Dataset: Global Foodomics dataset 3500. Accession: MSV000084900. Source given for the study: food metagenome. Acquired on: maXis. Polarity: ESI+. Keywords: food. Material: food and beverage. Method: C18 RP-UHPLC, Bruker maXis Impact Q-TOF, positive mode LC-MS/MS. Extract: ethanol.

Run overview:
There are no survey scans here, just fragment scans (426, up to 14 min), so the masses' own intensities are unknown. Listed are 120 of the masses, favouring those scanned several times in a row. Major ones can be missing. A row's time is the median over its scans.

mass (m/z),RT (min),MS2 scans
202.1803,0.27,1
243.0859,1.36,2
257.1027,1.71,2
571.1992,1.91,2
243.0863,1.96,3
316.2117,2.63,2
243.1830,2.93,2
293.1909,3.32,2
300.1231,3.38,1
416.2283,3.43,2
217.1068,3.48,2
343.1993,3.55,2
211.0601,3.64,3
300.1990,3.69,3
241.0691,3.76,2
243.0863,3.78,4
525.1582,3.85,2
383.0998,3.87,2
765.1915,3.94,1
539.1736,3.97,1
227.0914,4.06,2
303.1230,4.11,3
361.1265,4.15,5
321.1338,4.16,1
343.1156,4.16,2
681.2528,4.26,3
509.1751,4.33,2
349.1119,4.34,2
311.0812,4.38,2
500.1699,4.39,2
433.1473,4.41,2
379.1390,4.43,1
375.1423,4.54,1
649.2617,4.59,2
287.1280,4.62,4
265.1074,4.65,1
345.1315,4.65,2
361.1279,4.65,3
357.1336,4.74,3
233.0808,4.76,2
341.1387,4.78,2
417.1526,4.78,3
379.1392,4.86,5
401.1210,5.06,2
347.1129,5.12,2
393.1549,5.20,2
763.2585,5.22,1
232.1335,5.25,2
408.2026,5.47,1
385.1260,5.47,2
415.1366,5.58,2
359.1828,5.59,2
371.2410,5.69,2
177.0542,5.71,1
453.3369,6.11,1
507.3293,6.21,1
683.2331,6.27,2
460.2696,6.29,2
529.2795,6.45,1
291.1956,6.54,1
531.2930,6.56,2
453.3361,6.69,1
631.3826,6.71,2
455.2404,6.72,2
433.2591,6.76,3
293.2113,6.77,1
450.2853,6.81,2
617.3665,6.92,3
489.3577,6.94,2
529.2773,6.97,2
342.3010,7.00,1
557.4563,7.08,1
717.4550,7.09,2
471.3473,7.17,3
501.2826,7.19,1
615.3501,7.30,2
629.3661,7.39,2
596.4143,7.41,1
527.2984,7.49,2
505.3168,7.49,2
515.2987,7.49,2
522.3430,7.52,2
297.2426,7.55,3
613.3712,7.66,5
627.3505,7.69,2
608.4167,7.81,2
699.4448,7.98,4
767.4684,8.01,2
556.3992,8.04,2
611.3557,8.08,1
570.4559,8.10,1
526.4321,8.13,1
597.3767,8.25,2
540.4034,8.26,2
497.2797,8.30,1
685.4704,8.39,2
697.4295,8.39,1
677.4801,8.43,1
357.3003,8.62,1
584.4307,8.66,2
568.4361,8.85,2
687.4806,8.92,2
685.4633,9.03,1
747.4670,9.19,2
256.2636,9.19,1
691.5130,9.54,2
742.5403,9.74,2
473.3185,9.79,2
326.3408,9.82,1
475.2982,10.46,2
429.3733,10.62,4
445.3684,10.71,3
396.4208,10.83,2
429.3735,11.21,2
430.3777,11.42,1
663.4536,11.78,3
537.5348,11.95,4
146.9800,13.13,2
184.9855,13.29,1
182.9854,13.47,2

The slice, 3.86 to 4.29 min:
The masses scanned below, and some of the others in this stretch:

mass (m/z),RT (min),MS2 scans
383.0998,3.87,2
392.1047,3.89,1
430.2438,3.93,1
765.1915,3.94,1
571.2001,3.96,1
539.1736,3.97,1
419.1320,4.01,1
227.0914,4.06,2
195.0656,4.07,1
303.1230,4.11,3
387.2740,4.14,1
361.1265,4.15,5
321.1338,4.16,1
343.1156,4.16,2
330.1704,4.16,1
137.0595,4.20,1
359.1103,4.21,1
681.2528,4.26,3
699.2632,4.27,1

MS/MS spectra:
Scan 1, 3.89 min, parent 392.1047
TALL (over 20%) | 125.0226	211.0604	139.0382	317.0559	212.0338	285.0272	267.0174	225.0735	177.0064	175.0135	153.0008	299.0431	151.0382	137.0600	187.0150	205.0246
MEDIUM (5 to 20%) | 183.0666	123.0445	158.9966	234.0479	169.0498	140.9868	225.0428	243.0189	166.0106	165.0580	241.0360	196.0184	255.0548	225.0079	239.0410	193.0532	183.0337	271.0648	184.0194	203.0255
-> Low-mass fragments fit 137.0600 C8H9O2+, 123.0445 C7H7O2+. No confident formula. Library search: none.

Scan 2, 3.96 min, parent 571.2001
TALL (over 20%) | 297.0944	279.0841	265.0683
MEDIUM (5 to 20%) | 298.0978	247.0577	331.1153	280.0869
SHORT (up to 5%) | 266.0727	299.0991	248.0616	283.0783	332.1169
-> Best ion formula, uncertain: C24H36NaO14+. (p = 0.74).
Assigned peaks:
- 331.1153 C16H20NaO6+
- 297.0944 C12H18NaO7+
- 279.0841 C12H16NaO6+
- 265.0683 C11H14NaO6+
- 247.0577 C11H12NaO5+

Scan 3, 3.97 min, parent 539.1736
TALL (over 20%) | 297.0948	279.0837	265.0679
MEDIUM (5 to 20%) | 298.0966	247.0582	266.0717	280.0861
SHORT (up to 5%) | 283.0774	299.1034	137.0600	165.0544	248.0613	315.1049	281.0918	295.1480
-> Ion C23H32NaO13+, likely [M+Na]+ of C23H32O13; structure open. (p = 0.77).
Assigned peaks:
- 297.0948 C12H18NaO7+
- 279.0837 C12H16NaO6+
- 265.0679 C11H14NaO6+
- 247.0582 C11H12NaO5+

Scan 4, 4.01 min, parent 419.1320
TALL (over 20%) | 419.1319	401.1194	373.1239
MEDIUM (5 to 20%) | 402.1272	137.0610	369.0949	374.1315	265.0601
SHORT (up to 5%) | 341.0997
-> Ion C19H24NaO9+, likely [M+Na]+ of C19H24O9; structure open. (p = 0.86).
Assigned peaks:
- 419.1319 C19H24NaO9+ (precursor)
- 402.1272 C19H23NaO8+•
- 401.1194 C19H22NaO8+
- 373.1239 C18H22NaO7+
- 341.0997 C17H18NaO6+
Ranked candidates for C19H24O9 [M+Na]+:
- 45% CC=C(C=O)C(CC(=O)OCCc1ccc(O)c(O)c1)C(C(=O)OC)C(O)O
- 55% something else

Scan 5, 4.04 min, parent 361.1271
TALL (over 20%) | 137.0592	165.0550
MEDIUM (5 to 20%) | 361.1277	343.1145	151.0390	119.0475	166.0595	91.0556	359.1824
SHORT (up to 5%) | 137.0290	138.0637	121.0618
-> Composition C19H21O7+; not identified further. (p = 0.99).
Assigned peaks:
- 361.1277 C19H21O7+ (precursor)
- 165.0550 C9H9O3+
- 151.0390 C8H7O3+
- 137.0592 C8H9O2+

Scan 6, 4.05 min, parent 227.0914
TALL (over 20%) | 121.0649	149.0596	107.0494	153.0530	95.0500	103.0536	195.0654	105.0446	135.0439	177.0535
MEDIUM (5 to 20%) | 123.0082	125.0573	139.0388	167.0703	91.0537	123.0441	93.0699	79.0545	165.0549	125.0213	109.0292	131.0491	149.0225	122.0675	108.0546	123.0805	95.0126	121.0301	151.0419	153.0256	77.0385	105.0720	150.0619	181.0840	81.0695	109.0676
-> Ion C11H15O5+, likely [M+H]+ of C11H14O5; structure open. (p = 0.98).
Assigned peaks:
- 195.0654 C10H11O4+
- 177.0535 C10H9O3+
- 167.0703 C9H11O3+
- 165.0549 C9H9O3+
- 149.0596 C9H9O2+
- 149.0225 C8H5O3+
- 139.0388 C7H7O3+
- 135.0439 C8H7O2+
- 131.0491 C9H7O+
- 123.0805 C8H11O+
- 123.0441 C7H7O2+
- 121.0649 C8H9O+
- 109.0292 C6H5O2+
- 107.0494 C7H7O+
- 103.0536 C8H7+
- 95.0500 C6H7O+
- 95.0126 C5H3O2+
- 93.0699 C7H9+
- 91.0537 C7H7+
- 81.0695 C6H9+
- 79.0545 C6H7+
- 77.0385 C6H5+

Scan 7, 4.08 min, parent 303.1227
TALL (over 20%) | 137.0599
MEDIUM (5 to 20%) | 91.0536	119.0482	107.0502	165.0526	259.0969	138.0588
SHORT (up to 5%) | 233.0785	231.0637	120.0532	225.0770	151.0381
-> Low-mass fragments fit 137.0599 C8H9O2+, 91.0536 C7H7+. No confident formula. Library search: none.

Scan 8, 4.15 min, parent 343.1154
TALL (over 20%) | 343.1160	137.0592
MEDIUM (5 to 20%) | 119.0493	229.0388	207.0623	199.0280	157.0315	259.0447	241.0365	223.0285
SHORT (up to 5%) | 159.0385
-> Ion C17H20NaO6+, likely [M+Na]+ of C17H20O6; structure open. (p = 0.83).
Assigned peaks:
- 343.1160 C17H20NaO6+ (precursor)
- 207.0623 C9H12NaO4+
- 137.0592 C8H9O2+
- 119.0493 C8H7O+
Ranked candidates for C17H20O6 [M+Na]+:
- 46% Oleacein, CC=C(C=O)C(CC=O)CC(=O)OCCc1ccc(O)c(O)c1
- 13% CC1OC=CC(CC(=O)OCCc2ccc(O)c(O)c2)C1C=O
- 6% CC=C1C(CC(=O)OCCc2ccc(O)c(O)c2)C=COC1O
- 35% something else

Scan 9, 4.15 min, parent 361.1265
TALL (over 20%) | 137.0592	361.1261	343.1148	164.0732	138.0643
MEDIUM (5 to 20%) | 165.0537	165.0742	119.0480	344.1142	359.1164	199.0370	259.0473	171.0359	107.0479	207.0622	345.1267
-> Best ion formula, uncertain: C19H21O7+. This scan alone may not settle the call.

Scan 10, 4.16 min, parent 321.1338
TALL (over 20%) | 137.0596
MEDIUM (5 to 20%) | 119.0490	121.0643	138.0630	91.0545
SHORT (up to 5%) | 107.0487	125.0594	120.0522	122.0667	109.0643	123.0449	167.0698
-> Appears at about the same time as scan 8, and the two masses fit one molecule, C17H20O6, as [M+Na]+ there and [M+H]+ here. The ion is then C17H21O6+.
Assigned peaks:
- 137.0596 C8H9O2+
- 121.0643 C8H9O+
- 119.0490 C8H7O+
- 91.0545 C7H7+

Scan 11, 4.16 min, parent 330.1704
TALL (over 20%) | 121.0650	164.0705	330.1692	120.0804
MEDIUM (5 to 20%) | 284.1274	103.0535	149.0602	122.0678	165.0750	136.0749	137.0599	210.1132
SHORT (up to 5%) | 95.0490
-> Best ion formula, uncertain: C19H24NO4+. (p = 0.56).
Assigned peaks:
- 330.1692 C19H24NO4+ (precursor)
- 284.1274 C17H18NO3+
- 210.1132 C11H16NO3+
- 164.0705 C9H10NO2+
- 149.0602 C9H9O2+
- 137.0599 C8H9O2+
- 136.0749 C8H10NO+
- 121.0650 C8H9O+
- 120.0804 C8H10N+
- 103.0535 C8H7+
- 95.0490 C6H7O+

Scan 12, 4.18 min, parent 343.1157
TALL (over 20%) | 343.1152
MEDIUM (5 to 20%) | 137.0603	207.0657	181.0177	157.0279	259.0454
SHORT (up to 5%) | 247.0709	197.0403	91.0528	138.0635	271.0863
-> Ion C17H20NaO6+, likely [M+Na]+ of C17H20O6; structure open.

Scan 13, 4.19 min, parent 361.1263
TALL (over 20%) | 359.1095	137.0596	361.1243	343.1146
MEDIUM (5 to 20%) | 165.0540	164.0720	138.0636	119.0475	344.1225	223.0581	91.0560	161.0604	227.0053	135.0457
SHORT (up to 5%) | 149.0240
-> Best ion formula, uncertain: C17H22NaO7+. This ion alone may not settle the call. (p = 0.65).
Assigned peaks:
- 361.1243 C17H22NaO7+ (precursor)
- 343.1146 C17H20NaO6+
- 223.0581 C9H12NaO5+
- 165.0540 C9H9O3+
- 161.0604 C10H9O2+
- 149.0240 C8H5O3+
- 137.0596 C8H9O2+
- 119.0475 C6H8NaO+

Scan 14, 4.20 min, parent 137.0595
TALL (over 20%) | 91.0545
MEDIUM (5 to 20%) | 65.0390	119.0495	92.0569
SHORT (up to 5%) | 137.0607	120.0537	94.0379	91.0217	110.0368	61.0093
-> Composition C8H9O2+; not identified further. (p = 1.00).
Assigned peaks:
- 137.0607 C8H9O2+ (precursor)
- 119.0495 C8H7O+
- 91.0545 C7H7+
- 65.0390 C5H5+

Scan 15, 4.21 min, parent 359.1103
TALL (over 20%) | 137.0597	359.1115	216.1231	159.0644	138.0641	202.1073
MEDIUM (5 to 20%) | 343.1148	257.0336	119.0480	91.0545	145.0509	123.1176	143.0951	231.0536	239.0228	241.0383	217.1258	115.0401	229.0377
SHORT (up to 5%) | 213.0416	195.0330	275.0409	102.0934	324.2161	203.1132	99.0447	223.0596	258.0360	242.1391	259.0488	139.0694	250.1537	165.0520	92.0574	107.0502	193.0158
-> Low-mass fragments fit 145.0509 C7H5N4+, 91.0545 C7H7+. No confident formula. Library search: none.

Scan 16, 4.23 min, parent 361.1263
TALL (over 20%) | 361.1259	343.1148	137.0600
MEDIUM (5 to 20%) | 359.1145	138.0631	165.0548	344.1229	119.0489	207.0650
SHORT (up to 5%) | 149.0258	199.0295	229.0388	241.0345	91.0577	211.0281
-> Best ion formula, uncertain: C17H22NaO7+. This ion alone may not settle the call. (p = 0.56).
Assigned peaks:
- 361.1259 C17H22NaO7+ (precursor)
- 344.1229 C17H21NaO6+•
- 343.1148 C17H20NaO6+
- 241.0345 C10H9O7+
- 207.0650 C11H11O4+
- 165.0548 C9H9O3+
- 137.0600 C8H9O2+
- 119.0489 C8H7O+

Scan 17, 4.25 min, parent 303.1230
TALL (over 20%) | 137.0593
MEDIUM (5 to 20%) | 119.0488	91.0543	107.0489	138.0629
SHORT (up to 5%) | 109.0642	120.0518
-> Ion C17H19O5+, likely [M+H]+ of C17H18O5; structure open. (p = 0.96).
Assigned peaks:
- 137.0593 C8H9O2+
- 119.0488 C8H7O+
- 107.0489 C7H7O+
- 91.0543 C7H7+

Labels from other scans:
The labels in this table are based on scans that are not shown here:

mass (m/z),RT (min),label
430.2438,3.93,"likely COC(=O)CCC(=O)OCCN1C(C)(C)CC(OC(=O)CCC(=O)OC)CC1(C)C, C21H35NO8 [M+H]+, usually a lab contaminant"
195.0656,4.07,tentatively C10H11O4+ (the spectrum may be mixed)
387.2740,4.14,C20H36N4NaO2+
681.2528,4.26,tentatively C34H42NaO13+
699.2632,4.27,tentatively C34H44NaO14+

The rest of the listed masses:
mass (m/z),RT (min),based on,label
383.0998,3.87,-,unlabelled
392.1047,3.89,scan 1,unlabelled
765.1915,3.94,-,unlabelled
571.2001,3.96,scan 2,tentatively C24H36NaO14+
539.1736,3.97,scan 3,probably C23H32O13 [M+Na]+
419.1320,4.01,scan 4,probably C19H24O9 [M+Na]+
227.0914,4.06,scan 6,probably C11H14O5 [M+H]+
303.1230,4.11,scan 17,probably C17H18O5 [M+H]+
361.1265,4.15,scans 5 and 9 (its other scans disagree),C19H21O7+
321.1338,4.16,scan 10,tentatively C17H21O6+
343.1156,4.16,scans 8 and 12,probably C17H20O6 [M+Na]+
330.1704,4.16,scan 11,tentatively C19H24NO4+
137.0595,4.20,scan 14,C8H9O2+
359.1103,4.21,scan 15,unlabelled